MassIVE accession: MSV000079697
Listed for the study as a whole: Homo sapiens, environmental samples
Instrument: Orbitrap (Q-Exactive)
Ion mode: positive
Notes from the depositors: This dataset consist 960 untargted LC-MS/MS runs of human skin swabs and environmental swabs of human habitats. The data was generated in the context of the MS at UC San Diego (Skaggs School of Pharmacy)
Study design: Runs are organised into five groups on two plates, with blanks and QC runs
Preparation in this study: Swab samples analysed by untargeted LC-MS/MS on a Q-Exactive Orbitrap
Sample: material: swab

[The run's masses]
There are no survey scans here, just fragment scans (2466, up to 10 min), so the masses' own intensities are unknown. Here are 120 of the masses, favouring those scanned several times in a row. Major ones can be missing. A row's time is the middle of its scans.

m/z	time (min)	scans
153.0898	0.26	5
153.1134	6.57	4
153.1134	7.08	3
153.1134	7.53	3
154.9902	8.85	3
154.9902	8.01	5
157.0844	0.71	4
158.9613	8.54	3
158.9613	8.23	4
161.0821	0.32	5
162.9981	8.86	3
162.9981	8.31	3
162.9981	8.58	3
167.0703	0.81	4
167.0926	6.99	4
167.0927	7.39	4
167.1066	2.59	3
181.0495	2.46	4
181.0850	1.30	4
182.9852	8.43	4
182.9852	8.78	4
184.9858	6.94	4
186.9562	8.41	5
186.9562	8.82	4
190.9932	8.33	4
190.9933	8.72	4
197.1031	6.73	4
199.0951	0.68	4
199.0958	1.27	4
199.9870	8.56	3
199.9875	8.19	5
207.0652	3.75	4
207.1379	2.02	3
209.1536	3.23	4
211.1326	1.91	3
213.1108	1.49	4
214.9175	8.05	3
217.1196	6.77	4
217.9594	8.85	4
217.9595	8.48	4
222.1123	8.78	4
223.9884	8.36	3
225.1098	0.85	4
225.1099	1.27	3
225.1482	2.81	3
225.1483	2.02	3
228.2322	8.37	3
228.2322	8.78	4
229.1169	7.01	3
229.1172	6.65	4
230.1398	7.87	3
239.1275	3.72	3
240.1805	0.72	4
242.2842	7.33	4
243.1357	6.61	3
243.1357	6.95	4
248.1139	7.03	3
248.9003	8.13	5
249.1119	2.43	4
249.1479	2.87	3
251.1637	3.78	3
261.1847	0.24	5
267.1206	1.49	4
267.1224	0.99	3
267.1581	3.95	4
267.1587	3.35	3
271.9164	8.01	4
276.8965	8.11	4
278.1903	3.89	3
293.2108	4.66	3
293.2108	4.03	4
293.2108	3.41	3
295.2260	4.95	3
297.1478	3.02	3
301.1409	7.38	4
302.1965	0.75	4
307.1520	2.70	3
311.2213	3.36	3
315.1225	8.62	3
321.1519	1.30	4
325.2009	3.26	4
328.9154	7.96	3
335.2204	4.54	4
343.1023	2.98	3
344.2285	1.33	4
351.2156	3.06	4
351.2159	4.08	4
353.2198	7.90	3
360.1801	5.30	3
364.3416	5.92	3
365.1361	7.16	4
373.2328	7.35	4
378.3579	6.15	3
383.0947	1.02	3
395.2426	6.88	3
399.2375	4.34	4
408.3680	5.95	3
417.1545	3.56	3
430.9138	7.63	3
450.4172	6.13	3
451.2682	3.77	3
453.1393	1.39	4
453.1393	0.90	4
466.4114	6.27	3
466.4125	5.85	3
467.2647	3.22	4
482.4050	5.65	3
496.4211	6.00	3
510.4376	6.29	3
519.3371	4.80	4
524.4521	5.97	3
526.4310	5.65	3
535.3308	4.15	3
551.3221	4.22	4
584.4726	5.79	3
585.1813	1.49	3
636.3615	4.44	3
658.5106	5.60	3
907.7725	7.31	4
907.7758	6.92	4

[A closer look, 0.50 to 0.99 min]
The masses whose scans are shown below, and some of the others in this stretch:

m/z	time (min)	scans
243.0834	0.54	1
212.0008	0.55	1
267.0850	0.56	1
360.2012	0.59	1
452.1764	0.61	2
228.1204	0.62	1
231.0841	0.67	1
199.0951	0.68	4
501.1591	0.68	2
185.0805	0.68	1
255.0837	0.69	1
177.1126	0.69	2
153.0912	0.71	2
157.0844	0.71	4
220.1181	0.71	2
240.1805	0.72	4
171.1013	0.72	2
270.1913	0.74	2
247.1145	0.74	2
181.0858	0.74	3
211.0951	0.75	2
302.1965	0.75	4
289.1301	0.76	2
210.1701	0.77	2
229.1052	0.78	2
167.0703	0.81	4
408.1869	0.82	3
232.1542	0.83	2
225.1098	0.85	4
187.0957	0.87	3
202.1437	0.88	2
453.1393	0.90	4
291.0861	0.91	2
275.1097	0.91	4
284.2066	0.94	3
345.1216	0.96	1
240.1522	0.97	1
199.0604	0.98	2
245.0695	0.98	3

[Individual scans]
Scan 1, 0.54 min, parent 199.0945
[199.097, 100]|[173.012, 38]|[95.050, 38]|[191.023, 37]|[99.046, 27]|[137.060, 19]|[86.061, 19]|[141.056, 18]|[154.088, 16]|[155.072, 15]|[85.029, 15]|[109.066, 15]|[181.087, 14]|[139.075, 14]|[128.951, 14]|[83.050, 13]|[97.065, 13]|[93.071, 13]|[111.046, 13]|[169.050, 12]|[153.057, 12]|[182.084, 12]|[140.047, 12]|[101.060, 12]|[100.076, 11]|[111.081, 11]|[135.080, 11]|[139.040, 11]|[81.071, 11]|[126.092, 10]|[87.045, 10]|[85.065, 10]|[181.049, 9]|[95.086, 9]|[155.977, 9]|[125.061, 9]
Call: Small ions: 139.040 C7H7O3+, 126.092 C7H12NO+, 101.060 C5H9O2+, 87.045 C4H7O2+, 85.065 C5H9O+. No confident formula. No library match.

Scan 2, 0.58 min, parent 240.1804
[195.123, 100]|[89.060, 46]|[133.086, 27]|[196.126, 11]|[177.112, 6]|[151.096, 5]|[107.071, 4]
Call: [M+NH4]+ of C10H22O5, probably 3,6,9,12-Tetraoxatetradecan-1-ol, CCOCCOCCOCCOCCO. Likely class: Organooxygen compounds.
Candidates for C10H22O5 [M+NH4]+, with the chance of each:
  3,6,9,12-Tetraoxatetradecan-1-ol, CCOCCOCCOCCOCCO 73%
  not listed 27%
Peak formulas, by exact mass:
  89.060 = C4H9O2+
  107.071 = C4H11O3+ from *OCCOCCO
  151.096 = C6H15O4+ from *OCCOCCOCCO
  177.112 = C8H17O4+
  195.123 = C8H19O5+

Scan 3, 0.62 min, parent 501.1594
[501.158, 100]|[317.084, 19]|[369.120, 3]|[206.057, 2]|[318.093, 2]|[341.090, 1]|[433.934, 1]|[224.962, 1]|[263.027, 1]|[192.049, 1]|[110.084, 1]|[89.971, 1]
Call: Likely formula C20H30O13 ([M+Na]+, ion C20H30NaO13+). Likely class: Organooxygen compounds.
Peak formulas, by exact mass:
  206.057 = C11H10O4+•
  317.084 = C11H18NaO9+
  369.120 = C17H21O9+
  501.158 = precursor

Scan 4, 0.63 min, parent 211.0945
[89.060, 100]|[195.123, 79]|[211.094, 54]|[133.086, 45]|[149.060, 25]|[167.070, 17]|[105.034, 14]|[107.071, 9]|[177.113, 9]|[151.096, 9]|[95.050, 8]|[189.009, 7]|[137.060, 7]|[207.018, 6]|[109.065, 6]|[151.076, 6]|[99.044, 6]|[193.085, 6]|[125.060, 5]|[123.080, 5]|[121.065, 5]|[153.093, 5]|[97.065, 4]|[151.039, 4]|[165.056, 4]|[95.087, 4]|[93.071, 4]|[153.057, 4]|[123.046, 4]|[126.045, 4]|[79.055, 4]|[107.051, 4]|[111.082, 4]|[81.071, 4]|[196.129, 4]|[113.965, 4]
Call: Tentative composition C9H16NaO4+. This scan alone may not settle the call.
Peak formulas, by exact mass:
  89.060 = C4H9O2+
  95.050 = C6H7O+
  97.065 = C6H9O+
  99.044 = C5H7O2+
  105.034 = C7H5O+
  107.071 = C4H11O3+
  109.065 = C7H9O+
  121.065 = C8H9O+
  125.060 = C7H9O2+
  133.086 = C6H13O3+
  137.060 = C8H9O2+
  151.076 = C9H11O2+
  151.096 = C6H15O4+
  193.085 = C9H14NaO3+
  211.094 = precursor

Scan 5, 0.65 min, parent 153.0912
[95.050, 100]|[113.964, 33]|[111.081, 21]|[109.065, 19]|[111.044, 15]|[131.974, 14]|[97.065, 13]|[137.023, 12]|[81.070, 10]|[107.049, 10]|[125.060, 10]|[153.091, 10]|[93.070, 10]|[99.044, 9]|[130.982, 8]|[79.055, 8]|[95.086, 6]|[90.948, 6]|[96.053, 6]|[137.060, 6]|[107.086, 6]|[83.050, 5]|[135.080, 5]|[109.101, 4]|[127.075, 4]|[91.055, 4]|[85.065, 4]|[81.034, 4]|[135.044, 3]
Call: Likely formula C9H12O2 ([M+H]+, ion C9H13O2+).
Peak formulas, by exact mass:
  79.055 = C6H7+
  81.070 = C6H9+
  83.050 = C5H7O+
  93.070 = C7H9+
  95.050 = C6H7O+
  95.086 = C7H11+
  97.065 = C6H9O+
  99.044 = C5H7O2+
  107.049 = C7H7O+
  107.086 = C8H11+
  109.065 = C7H9O+
  109.101 = C8H13+
  111.044 = C6H7O2+
  111.081 = C7H11O+
  125.060 = C7H9O2+
  137.060 = C8H9O2+
  153.091 = precursor

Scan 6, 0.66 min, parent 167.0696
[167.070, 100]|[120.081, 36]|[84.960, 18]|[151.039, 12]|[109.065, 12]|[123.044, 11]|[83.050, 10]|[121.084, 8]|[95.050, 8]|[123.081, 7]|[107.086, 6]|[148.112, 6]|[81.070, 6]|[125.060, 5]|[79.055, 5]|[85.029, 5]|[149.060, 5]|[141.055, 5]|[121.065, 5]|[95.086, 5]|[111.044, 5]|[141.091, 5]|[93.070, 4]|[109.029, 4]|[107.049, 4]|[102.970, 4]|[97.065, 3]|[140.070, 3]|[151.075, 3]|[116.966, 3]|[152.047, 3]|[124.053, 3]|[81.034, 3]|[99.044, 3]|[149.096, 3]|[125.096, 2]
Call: Neutral losses: H2O to 149.060, C2H2O to 125.060, CH2O2 to 121.065, C3H2O3 to 81.070. Small ions: 141.055 C7H9O3+, 125.060 C7H9O2+, 123.044 C7H7O2+, 121.065 C8H9O+, 111.044 C6H7O2+, 109.065 C7H9O+, 109.029 C6H5O2+, 107.086 C8H11+, 107.049 C7H7O+, 99.044 C5H7O2+, 97.065 C6H9O+, 95.086 C7H11+, 95.050 C6H7O+, 93.070 C7H9+, 85.029 C4H5O2+, 83.050 C5H7O+, 81.070 C6H9+, 81.034 C5H5O+, 79.055 C6H7+. No confident formula. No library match.

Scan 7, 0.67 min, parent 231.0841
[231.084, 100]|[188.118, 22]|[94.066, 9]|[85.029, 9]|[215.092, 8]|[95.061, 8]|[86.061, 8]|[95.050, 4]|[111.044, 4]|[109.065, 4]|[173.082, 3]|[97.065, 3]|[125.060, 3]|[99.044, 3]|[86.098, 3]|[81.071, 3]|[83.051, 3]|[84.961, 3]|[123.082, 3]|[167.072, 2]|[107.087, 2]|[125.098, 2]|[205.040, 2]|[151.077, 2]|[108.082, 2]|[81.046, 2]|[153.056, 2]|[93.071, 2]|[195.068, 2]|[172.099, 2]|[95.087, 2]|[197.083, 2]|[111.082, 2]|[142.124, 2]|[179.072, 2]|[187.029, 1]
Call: Small ions: 95.061 C5H7N2+, 95.050 C6H7O+, 94.066 C6H8N+, 86.061 C4H8NO+. No confident formula. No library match.

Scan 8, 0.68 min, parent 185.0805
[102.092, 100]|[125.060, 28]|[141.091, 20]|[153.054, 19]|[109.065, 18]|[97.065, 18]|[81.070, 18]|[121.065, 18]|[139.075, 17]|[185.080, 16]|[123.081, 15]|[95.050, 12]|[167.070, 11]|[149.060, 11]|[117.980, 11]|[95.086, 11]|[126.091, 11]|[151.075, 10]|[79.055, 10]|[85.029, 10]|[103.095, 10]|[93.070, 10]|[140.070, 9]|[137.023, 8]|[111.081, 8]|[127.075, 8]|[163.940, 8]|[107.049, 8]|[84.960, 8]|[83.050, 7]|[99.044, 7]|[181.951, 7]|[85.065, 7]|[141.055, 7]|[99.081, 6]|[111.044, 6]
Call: Likely formula C9H12O4 ([M+H]+, ion C9H13O4+).
Peak formulas, by exact mass:
  79.055 = C6H7+
  81.070 = C6H9+
  83.050 = C5H7O+
  85.029 = C4H5O2+
  85.065 = C5H9O+
  93.070 = C7H9+
  95.050 = C6H7O+
  95.086 = C7H11+
  97.065 = C6H9O+
  99.044 = C5H7O2+
  99.081 = C6H11O+
  107.049 = C7H7O+
  109.065 = C7H9O+
  111.044 = C6H7O2+
  111.081 = C7H11O+
  121.065 = C8H9O+
  125.060 = C7H9O2+
  127.075 = C7H11O2+
  137.023 = C7H5O3+
  139.075 = C8H11O2+
  141.055 = C7H9O3+
  141.091 = C8H13O2+
  149.060 = C9H9O2+
  153.054 = C8H9O3+
  167.070 = C9H11O3+
  185.080 = precursor

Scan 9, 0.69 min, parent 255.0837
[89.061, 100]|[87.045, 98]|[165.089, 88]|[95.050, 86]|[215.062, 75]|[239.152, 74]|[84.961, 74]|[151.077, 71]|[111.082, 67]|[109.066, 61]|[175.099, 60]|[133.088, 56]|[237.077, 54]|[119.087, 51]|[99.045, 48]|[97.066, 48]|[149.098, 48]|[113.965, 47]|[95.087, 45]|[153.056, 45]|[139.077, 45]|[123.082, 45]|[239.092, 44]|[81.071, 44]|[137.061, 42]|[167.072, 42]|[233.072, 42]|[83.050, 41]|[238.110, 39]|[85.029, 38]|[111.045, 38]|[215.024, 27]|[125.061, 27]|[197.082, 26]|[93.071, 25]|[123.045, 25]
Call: Small ions: 95.050 C6H7O+, 87.045 C4H7O2+. No confident formula. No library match.

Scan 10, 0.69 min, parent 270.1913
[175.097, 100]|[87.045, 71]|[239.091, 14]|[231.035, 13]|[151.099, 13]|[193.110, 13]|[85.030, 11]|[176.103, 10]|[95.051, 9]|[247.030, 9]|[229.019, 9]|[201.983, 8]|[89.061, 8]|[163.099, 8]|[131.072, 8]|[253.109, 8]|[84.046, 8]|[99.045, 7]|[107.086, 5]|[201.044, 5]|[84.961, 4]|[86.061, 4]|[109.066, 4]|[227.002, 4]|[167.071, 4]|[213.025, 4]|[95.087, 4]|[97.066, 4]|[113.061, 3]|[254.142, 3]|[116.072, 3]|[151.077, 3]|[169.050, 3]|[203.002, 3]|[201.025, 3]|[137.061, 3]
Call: Likely formula C11H24O6 ([M+NH4]+, ion C11H28NO6+). This scan alone may not settle the call.
Peak formulas, by exact mass:
  87.045 = C4H7O2+
  107.086 = C8H11+
  151.099 = C9H13NO+•
  175.097 = C8H15O4+

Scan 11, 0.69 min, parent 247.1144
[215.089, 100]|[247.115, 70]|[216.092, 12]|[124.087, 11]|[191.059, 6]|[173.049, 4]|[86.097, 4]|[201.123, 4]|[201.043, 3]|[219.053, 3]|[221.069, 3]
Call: Tentative composition C9H20NaO6+. This scan alone may not settle the call.
Peak formulas, by exact mass:
  215.089 = C8H16NaO5+
  247.115 = precursor

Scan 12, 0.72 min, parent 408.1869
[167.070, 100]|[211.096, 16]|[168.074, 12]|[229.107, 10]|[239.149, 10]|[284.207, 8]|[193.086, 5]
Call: Tentatively COc1cc(CC(O)CO)cc(OC)c1OC1OC(CO)C(O)C(O)C1O or a related isomer (C17H26O10, [M+NH4]+).
Peak formulas, by exact mass:
  167.070 = C9H11O3+
  193.086 = C11H13O3+
  211.096 = C11H15O4+
  229.107 = C11H17O5+
  239.149 = C10H23O6+

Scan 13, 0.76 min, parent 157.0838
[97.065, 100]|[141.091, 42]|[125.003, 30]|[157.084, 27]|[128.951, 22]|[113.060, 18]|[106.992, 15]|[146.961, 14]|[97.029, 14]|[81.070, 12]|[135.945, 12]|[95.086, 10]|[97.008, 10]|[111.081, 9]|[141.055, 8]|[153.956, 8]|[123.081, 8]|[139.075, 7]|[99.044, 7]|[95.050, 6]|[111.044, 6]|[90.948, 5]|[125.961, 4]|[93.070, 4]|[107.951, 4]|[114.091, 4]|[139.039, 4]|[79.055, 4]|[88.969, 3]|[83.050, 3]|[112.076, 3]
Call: Tentative composition C6H14NaO3+. The call may need more than this one scan. Some main peaks are unassigned, so the spectrum may be mixed.

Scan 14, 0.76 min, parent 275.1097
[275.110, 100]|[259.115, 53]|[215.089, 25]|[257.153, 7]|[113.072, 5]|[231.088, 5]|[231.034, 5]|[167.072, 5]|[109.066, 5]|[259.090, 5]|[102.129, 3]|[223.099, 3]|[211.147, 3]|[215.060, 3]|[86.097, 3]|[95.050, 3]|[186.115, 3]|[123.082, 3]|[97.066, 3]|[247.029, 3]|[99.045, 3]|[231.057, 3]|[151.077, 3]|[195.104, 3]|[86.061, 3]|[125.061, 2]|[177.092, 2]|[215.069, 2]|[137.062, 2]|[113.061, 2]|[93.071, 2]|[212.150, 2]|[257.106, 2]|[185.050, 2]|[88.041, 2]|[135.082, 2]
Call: Tentative composition C10H20NaO7+. This scan alone may not settle the call.

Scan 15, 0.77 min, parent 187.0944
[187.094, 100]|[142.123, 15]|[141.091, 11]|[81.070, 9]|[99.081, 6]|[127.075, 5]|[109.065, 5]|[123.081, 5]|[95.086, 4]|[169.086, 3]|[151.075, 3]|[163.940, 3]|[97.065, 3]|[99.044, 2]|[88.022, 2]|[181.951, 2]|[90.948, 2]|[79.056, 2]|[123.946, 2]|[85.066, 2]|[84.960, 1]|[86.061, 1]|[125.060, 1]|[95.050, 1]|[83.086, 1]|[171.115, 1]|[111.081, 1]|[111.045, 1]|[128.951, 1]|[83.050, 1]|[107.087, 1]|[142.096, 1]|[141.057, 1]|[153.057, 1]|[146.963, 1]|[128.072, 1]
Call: Small ions: 111.045 C6H7O2+. No confident formula. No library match.

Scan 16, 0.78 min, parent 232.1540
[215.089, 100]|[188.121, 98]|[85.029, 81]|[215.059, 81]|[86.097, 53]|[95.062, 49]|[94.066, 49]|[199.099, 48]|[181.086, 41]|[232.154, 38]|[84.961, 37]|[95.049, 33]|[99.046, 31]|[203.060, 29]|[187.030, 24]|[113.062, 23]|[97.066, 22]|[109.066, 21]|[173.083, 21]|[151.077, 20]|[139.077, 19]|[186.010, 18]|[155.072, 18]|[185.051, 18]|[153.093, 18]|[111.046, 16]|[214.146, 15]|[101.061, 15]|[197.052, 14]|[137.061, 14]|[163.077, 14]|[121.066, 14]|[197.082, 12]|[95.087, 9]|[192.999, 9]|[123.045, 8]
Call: Tentative composition C11H22NO4+. Some main peaks are unassigned, so the spectrum may be mixed.

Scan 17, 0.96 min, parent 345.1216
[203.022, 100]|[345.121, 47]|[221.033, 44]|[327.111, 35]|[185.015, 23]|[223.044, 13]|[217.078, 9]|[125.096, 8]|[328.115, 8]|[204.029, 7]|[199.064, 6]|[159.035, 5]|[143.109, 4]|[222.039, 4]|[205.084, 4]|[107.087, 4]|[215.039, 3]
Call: Formula C14H13FN8O2 ([M+H]+), rings plus double bonds: 12. No structure assigned.
Peak formulas, by exact mass:
  159.035 = C9H4FN2+
  199.064 = C7H8FN4O2+
  327.111 = C14H12FN8O+
  345.121 = precursor

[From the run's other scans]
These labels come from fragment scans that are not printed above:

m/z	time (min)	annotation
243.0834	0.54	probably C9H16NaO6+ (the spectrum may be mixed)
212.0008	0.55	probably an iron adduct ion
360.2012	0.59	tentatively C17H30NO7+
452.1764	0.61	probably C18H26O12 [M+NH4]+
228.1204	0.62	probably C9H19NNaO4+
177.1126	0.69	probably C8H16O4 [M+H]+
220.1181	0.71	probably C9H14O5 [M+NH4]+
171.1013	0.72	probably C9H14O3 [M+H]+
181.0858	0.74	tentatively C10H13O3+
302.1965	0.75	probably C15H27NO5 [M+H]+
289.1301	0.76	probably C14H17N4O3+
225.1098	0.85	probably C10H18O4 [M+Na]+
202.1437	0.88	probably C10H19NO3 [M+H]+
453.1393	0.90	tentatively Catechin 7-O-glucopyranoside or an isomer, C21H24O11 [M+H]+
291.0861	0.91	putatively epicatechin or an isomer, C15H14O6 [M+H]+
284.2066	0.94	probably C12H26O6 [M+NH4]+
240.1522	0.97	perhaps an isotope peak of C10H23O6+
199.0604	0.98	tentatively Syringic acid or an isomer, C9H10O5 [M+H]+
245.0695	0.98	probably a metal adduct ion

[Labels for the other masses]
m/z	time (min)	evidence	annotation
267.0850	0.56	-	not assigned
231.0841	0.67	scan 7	not assigned
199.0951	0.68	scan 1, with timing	probably [M+Na]+ of the molecule that gives 177.1126 (C8H16O4)
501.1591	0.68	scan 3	probably C20H30O13 [M+Na]+
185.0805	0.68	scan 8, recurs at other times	probably C9H12O4 [M+H]+ (perhaps background, or a peak's tail)
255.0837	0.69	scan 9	not assigned
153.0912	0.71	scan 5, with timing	probably [M+H-H2O]+ of the molecule that gives 171.1013 (C9H14O3)
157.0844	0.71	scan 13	tentatively C6H14NaO3+ (the spectrum may be mixed)
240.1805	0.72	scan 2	likely 3,6,9,12-Tetraoxatetradecan-1-ol, C10H22O5 [M+NH4]+, usually a lab contaminant
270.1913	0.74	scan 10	probably C11H24O6 [M+NH4]+
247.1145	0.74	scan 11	tentatively C9H20NaO6+
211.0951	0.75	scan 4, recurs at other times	tentatively C9H16NaO4+ (perhaps background, or a peak's tail)
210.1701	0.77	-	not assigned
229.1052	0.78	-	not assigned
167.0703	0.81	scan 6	not assigned
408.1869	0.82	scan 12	tentatively COc1cc(CC(O)CO)cc(OC)c1OC1OC(CO)C(O)C(O)C1O or an isomer, C17H26O10 [M+NH4]+
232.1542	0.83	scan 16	tentatively C11H22NO4+ (the spectrum may be mixed)
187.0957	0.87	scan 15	not assigned
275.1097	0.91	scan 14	tentatively C10H20NaO7+
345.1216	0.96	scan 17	probably C14H13FN8O2 [M+H]+

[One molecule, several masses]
- At 0.69 min, 2 masses probably come from one molecule, C8H16O4: 177.1126 [M+H]+ and 199.0951 [M+Na]+.
- At 0.72 min, 2 masses probably come from one molecule, C9H14O3: 171.1013 [M+H]+ and 153.0912 [M+H-H2O]+.